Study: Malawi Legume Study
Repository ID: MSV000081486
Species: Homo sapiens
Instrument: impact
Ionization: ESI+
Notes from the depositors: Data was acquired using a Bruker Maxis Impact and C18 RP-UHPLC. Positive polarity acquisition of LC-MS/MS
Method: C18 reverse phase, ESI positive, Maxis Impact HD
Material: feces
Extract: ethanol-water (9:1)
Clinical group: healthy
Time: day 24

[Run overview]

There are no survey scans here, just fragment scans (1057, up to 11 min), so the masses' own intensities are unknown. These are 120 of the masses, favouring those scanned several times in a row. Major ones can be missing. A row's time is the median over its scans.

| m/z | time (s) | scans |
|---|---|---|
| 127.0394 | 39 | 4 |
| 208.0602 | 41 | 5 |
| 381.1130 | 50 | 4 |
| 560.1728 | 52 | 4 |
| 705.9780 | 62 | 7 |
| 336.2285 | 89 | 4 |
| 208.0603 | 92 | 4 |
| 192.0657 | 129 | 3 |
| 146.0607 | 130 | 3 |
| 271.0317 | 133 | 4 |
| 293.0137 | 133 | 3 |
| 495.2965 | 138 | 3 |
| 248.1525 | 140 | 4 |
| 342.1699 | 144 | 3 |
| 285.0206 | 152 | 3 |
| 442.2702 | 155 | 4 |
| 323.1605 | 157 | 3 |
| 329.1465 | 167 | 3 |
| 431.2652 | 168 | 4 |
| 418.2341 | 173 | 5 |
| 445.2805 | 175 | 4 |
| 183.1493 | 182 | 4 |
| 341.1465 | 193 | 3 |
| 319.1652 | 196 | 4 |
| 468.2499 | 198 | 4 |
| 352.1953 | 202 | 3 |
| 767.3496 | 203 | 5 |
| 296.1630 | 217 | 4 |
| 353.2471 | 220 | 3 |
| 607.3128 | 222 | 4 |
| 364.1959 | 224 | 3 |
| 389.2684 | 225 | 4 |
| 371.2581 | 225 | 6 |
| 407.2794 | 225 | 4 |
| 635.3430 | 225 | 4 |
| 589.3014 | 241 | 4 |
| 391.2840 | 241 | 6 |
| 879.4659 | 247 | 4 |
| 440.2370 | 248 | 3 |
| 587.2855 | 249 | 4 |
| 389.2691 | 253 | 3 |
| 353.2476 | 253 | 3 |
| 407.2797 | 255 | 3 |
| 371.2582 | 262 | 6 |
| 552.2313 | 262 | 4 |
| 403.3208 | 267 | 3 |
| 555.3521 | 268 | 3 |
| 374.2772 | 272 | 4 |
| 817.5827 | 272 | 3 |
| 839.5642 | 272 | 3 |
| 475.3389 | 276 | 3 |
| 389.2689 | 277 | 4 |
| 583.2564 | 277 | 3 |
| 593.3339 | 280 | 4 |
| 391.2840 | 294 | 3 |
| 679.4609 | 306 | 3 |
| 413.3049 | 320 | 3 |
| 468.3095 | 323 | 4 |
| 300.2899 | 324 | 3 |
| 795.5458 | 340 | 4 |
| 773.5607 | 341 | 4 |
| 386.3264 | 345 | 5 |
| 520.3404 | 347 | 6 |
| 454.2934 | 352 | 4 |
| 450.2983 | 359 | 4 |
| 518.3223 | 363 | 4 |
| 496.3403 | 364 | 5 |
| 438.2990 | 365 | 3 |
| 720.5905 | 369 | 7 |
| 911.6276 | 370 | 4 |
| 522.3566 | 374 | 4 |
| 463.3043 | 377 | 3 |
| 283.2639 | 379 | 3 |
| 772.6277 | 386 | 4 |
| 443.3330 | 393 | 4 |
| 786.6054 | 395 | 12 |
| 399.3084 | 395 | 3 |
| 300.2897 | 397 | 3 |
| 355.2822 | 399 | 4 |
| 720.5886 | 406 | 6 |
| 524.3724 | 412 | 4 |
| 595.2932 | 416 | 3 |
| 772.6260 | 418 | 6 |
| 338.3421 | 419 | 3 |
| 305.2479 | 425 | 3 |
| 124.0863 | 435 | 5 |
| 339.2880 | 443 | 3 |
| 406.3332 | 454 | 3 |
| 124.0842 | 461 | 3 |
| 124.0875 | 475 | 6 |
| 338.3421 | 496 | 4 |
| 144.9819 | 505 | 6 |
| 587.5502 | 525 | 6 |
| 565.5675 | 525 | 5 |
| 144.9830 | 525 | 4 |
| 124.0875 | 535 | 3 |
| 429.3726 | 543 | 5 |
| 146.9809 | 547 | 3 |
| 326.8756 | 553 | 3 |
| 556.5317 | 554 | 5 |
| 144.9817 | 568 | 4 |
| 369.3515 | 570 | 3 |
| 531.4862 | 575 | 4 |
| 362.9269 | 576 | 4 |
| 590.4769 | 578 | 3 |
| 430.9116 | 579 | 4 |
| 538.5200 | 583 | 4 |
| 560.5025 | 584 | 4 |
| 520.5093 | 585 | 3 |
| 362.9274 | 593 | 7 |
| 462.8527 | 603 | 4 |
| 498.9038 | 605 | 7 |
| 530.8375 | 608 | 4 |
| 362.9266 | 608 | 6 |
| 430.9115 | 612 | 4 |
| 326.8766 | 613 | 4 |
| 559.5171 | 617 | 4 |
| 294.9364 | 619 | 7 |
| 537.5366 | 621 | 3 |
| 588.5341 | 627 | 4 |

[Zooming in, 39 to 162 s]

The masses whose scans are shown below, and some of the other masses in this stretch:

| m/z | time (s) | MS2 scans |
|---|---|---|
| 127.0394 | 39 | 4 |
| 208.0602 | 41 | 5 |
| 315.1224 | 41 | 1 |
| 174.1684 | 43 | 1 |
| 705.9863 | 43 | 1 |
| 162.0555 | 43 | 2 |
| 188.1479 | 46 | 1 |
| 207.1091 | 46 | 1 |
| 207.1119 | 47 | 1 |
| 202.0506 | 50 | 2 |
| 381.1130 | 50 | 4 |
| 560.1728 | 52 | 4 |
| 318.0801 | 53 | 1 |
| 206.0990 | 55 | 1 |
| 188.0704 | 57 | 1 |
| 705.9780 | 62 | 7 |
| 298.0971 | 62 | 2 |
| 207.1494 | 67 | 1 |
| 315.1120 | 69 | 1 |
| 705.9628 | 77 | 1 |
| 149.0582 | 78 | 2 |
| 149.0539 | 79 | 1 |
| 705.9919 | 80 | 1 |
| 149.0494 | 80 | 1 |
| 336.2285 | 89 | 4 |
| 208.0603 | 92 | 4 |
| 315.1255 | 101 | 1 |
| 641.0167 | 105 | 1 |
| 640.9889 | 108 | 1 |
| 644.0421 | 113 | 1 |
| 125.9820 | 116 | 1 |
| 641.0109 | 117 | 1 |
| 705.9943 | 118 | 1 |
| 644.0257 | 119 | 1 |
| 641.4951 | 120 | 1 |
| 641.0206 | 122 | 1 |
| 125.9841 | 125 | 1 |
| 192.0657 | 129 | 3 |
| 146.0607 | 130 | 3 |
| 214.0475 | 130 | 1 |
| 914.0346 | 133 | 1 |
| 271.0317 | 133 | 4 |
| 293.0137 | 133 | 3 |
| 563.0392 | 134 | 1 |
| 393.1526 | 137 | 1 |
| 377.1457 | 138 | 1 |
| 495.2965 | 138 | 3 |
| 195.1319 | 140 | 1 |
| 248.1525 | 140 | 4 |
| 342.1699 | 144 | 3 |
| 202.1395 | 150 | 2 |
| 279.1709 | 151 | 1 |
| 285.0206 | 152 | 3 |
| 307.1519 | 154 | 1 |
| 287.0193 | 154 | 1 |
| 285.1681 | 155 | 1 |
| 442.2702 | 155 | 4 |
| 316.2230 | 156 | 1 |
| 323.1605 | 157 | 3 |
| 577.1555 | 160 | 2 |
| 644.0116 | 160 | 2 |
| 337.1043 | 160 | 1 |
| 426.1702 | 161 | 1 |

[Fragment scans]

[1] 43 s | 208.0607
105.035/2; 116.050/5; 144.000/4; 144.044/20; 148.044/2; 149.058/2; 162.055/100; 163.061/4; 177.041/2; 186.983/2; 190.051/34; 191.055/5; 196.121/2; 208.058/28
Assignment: Likely formula C10H9NO4 ([M+H]+, ion C10H10NO4+).
Candidates for C10H9NO4 [M+H]+, with the chance of each: 2-(6-hydroxy-2-oxo-1,3-dihydroindol-3-yl)acetic acid, O=C(O)CC1C(=O)Nc2cc(O)ccc21 (0.08); 2-(7-hydroxy-2-oxo-1,3-dihydroindol-3-yl)acetic acid, O=C(O)CC1C(=O)Nc2c(O)cccc21 (0.07); 2-(5-hydroxy-2-oxo-1,3-dihydroindol-3-yl)acetic acid, O=C(O)CC1C(=O)Nc2ccc(O)cc21 (in silico) (0.05); other (0.80)

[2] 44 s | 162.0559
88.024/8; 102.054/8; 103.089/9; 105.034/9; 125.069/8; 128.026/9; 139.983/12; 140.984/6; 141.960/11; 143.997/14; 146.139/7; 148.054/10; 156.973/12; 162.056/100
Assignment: Tentative composition C9H8NO2+. This scan alone may not settle the call.

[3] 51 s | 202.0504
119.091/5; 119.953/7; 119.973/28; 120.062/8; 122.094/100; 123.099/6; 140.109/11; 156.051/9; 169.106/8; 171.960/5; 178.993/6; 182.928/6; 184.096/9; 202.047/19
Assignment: Likely Cyclamate, O=S(=O)(O)NC1CCCCC1 (C6H13NO3S, [M+Na]+). Class: Organic sulfuric acids and derivatives. This scan alone may not settle the call.
Candidates for C6H13NO3S [M+Na]+, with the chance of each: Cyclamate, O=S(=O)(O)NC1CCCCC1 (0.73); other (0.27)

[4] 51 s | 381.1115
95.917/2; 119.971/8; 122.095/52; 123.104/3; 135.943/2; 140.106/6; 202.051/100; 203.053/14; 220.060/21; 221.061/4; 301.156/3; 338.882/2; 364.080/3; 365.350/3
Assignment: Comes out with scan 3, and the two masses fit one molecule, C6H13NO3S, as [M+Na]+ there and [2M+Na]+ here. So this ion is probably C12H26N2NaO6S2+.

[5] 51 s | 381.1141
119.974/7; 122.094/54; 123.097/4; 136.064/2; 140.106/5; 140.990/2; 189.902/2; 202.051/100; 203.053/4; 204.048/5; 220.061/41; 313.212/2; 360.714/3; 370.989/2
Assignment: Appears at about the same time as scan 3, and together they fit one molecule, C6H13NO3S, as [M+Na]+ there and [2M+Na]+ here. So this ion is probably C12H26N2NaO6S2+.

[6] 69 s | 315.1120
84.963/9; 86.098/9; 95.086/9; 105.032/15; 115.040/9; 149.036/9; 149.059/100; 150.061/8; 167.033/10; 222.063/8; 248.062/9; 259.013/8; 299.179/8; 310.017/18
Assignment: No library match. Formula: undetermined. By mass alone: 115.040 C5H7O3+, 95.086 C7H11+, 86.098 C5H12N+.

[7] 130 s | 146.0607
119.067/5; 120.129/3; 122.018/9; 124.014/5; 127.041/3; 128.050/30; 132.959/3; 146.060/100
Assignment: The ion is C9H8NO+. May be an in-source fragment.

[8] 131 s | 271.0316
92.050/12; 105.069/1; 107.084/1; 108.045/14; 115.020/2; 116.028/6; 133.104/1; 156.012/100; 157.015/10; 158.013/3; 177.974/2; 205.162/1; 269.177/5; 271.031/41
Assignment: [M+H]+ of sulfamethizole (C9H10N4O2S2); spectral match. Cc1nnc(NS(=O)(=O)c2ccc(N)cc2)s1 No standard was run, so an isomer is possible.

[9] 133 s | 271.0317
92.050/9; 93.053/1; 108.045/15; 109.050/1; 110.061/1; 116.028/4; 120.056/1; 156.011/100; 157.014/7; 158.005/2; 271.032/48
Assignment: Putatively sulfamethizole (C9H10N4O2S2, [M+H]+): Cc1nnc(NS(=O)(=O)c2ccc(N)cc2)s1 No standard was run, so an isomer is possible.

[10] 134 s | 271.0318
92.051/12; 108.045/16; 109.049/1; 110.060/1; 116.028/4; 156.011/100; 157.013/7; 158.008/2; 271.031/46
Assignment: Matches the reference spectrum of sulfamethizole. Formula C9H10N4O2S2, ion [M+H]+, structure c1(NS(=O)(=O)c2ccc(N)cc2)nnc(C)s1.

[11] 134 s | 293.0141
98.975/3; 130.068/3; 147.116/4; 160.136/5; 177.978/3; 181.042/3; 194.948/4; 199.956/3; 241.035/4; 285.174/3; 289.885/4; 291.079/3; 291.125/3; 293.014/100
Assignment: Comes out with scan 8, and the two masses fit one molecule, C9H10N4O2S2, as [M+H]+ there and [M+Na]+ here. The ion is then C9H10N4NaO2S2+.

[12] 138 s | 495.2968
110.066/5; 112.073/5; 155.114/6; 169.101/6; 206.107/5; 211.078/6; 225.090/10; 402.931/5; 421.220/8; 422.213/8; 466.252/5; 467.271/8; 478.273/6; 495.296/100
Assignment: The ion is C28H39N4O4+. This scan alone may not settle the call.

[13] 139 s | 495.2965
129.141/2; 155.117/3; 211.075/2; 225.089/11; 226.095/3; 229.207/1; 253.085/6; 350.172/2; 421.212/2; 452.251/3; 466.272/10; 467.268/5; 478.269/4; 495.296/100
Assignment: Likely formula C28H38N4O4 ([M+H]+, ion C28H39N4O4+).
Candidates for C28H38N4O4 [M+H]+, with the chance of each: O=C1CC2NCCCNCCCCN(CCCN1)C(=O)CCc1ccc(O)c(c1)Oc1ccc2cc1 (in silico) (0.08); O=C1CC2NCCCNCCCCN(CCCN1)C(=O)C(Cc1ccc(O)cc1)c1cc2ccc1O (in silico) (0.03); other (0.89)

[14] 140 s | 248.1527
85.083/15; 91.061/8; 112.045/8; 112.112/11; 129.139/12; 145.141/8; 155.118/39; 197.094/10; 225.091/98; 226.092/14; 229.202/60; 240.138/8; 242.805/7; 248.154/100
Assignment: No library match. Formula: undetermined. By mass alone: 129.139 C7H17N2+, 112.112 C7H14N+.

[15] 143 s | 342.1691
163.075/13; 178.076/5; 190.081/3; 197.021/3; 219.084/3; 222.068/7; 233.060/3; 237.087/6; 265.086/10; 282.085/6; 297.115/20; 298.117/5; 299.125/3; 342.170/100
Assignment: The ion is C20H24NO4+. This scan alone may not settle the call.

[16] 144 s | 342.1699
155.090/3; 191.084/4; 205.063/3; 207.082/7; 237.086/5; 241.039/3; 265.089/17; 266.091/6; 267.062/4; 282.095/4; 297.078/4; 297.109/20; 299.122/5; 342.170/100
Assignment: The ion is C20H24NO4+.

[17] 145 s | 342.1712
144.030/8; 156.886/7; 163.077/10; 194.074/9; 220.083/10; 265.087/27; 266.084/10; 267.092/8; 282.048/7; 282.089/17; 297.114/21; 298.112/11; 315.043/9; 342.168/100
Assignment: The ion is C20H24NO4+.

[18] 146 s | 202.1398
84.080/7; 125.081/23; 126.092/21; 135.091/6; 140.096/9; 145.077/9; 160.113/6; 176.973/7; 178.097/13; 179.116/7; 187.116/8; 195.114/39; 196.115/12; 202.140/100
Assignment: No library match. Formula: undetermined.

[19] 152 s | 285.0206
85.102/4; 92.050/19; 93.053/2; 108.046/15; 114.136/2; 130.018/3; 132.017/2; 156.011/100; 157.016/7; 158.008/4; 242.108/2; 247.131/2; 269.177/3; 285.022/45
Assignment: Likely Sulfachloropyridazine, Nc1ccc(S(=O)(=O)Nc2ccc(Cl)nn2)cc1 (C10H9ClN4O2S, [M+H]+).
Candidates for C10H9ClN4O2S [M+H]+, with the chance of each: Sulfachloropyridazine, Nc1ccc(S(=O)(=O)Nc2ccc(Cl)nn2)cc1 (0.88); Sulfaclozine, Nc1ccc(S(=O)(=O)Nc2cncc(Cl)n2)cc1 (0.04); other (0.08)

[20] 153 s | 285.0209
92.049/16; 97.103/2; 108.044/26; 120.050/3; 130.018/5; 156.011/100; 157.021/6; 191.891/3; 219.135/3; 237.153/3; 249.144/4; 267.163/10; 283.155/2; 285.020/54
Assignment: [M+H]+ of C10H9ClN4O2S; best candidate, uncertain: Sulfachloropyridazine, Nc1ccc(S(=O)(=O)Nc2ccc(Cl)nn2)cc1. This scan alone may not settle the call.
Candidates for C10H9ClN4O2S [M+H]+, with the chance of each: Sulfachloropyridazine, Nc1ccc(S(=O)(=O)Nc2ccc(Cl)nn2)cc1 (0.52); Sulfaclozine, Nc1ccc(S(=O)(=O)Nc2cncc(Cl)n2)cc1 (0.34); sulfachlorpyrazine, Nc1ccc(S(=O)(=O)Nc2cnc(Cl)cn2)cc1 (0.03); other (0.11)

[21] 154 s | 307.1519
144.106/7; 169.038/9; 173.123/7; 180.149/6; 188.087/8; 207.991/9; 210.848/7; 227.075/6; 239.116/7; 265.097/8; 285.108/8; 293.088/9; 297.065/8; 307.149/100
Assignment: Tentative composition C15H24NaO5+. This ion alone may not settle the call.

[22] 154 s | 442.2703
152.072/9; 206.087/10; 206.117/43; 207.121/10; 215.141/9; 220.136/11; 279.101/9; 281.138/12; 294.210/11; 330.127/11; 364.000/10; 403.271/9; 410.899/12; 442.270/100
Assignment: Tentative composition C25H36N3O4+. This scan alone may not settle the call.

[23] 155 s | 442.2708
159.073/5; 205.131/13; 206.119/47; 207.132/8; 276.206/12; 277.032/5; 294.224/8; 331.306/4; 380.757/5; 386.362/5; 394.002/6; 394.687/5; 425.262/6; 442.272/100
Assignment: Tentative composition C25H36N3O4+. This scan alone may not settle the call.

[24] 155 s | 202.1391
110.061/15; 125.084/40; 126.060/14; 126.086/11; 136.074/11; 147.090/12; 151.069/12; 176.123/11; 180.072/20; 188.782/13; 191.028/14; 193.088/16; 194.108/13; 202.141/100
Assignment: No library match. Formula: undetermined.

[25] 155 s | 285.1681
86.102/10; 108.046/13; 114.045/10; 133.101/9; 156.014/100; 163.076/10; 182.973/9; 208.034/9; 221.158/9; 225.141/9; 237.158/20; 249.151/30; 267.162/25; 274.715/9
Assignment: Tentative composition C15H25O5+. This scan alone may not settle the call. Much of the strong signal is not assigned to this ion.

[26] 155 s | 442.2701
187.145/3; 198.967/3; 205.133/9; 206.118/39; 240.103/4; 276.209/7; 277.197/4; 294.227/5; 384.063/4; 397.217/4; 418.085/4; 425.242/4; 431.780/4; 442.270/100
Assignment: Tentative composition C25H36N3O4+.

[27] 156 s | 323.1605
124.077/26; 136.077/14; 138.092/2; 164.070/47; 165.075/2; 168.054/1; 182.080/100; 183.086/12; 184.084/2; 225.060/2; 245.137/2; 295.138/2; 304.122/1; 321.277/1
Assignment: Tentative composition C16H23N2O5+.

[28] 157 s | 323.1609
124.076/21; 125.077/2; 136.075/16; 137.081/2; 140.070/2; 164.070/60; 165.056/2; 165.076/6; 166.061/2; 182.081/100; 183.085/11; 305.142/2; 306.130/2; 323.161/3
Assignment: Tentative composition C16H23N2O5+.

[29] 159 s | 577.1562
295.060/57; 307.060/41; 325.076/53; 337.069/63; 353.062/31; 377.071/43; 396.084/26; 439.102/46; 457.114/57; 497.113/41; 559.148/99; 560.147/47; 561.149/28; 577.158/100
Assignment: Tentative composition C27H29O14+. Class: Flavonoids.

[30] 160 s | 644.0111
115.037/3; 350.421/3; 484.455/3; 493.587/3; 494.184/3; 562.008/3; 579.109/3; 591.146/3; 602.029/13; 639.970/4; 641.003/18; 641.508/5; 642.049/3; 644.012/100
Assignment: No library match. Formula: undetermined.

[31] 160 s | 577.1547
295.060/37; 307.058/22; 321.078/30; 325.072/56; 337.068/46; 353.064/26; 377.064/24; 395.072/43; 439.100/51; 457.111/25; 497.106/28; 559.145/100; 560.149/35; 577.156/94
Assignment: Likely formula C27H28O14 ([M+H]+, ion C27H29O14+).
Candidates for C27H30O15 [M+H-H2O]+, with the chance of each: O=c1c(-c2ccc(O)cc2)coc2c(C3OC(CO)C(O)C(O)C3O)c(O)c(C3OC(CO)C(O)C(O)C3O)c(O)c12 (0.09); Vicenin 2, O=c1cc(-c2ccc(O)cc2)oc2c(C3OC(CO)C(O)C(O)C3O)c(O)c(C3OC(CO)C(O)C(O)C3O)c(O)c12 (0.08); other (0.83)

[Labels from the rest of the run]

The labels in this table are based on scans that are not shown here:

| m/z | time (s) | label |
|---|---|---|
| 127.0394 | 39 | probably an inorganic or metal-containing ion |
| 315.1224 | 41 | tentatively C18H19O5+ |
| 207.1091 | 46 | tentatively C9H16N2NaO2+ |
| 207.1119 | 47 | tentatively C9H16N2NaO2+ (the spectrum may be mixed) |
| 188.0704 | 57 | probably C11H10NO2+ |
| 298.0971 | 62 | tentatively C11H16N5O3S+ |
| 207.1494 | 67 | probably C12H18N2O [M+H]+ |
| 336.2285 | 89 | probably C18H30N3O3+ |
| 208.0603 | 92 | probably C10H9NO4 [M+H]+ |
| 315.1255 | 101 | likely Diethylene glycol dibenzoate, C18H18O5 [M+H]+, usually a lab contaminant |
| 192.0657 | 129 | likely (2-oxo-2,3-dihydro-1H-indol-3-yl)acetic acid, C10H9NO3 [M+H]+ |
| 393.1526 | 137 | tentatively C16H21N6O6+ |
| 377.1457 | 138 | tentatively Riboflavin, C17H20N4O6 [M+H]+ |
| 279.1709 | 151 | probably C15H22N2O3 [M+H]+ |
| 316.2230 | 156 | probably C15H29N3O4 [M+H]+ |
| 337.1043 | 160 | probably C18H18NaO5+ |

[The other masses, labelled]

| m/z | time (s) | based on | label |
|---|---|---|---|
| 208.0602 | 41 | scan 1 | probably C10H9NO4 [M+H]+ |
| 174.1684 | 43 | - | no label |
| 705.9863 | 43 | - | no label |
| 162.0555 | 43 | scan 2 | tentatively C9H8NO2+ |
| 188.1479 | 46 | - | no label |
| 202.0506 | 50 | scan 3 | likely Cyclamate, C6H13NO3S [M+Na]+ |
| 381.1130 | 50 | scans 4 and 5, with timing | probably [2M+Na]+ of the molecule that gives 202.0506 (likely Cyclamate) |
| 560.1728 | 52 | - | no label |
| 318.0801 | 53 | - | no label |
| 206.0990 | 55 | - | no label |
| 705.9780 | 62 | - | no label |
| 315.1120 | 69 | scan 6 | no label |
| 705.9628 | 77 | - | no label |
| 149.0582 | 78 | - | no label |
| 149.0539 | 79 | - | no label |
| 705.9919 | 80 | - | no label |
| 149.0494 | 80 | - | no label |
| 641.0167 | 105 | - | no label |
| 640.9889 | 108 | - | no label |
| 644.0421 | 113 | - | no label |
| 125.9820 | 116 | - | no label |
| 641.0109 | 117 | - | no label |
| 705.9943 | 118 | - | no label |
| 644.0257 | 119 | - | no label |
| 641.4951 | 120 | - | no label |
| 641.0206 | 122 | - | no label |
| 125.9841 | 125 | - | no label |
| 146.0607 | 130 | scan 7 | C9H8NO+ |
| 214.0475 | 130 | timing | probably [M+Na]+ of the molecule that gives 192.0657 (likely (2-oxo-2,3-dihydro-1H-indol-3-yl)acetic acid) |
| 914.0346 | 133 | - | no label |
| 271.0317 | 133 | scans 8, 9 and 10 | putatively sulfamethizole, C9H10N4O2S2 [M+H]+, often an added standard |
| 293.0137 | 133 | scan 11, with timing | probably [M+Na]+ of the molecule that gives 271.0317 (putatively sulfamethizole), often an added standard |
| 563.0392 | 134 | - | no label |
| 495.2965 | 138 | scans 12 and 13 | probably C28H38N4O4 [M+H]+ |
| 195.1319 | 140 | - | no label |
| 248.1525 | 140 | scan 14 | no label |
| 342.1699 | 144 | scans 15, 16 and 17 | probably C20H24NO4+ |
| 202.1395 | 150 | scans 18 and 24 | no label |
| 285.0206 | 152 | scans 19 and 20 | likely Sulfachloropyridazine, C10H9ClN4O2S [M+H]+, often an added standard |
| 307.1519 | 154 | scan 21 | tentatively C15H24NaO5+ |
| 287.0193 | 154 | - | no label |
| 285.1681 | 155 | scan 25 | tentatively C15H25O5+ (the spectrum may be mixed) |
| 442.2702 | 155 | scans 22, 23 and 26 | tentatively C25H36N3O4+ |
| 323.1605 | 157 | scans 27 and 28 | tentatively C16H23N2O5+ |
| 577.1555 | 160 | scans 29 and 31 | probably C27H28O14 [M+H]+ |
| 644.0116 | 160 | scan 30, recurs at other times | no label (perhaps background, or a peak's tail) |
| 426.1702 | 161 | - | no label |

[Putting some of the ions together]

- At 50 s, 2 masses probably come from one molecule, likely Cyclamate (C6H13NO3S): 202.0506 [M+Na]+ and 381.1130 [2M+Na]+.
- At 129 s, 2 masses probably come from one molecule, likely (2-oxo-2,3-dihydro-1H-indol-3-yl)acetic acid (C10H9NO3): 192.0657 [M+H]+ and 214.0475 [M+Na]+.
- At 133 s, 2 masses probably come from one molecule, putatively sulfamethizole (C9H10N4O2S2), often an added standard: 271.0317 [M+H]+ and 293.0137 [M+Na]+.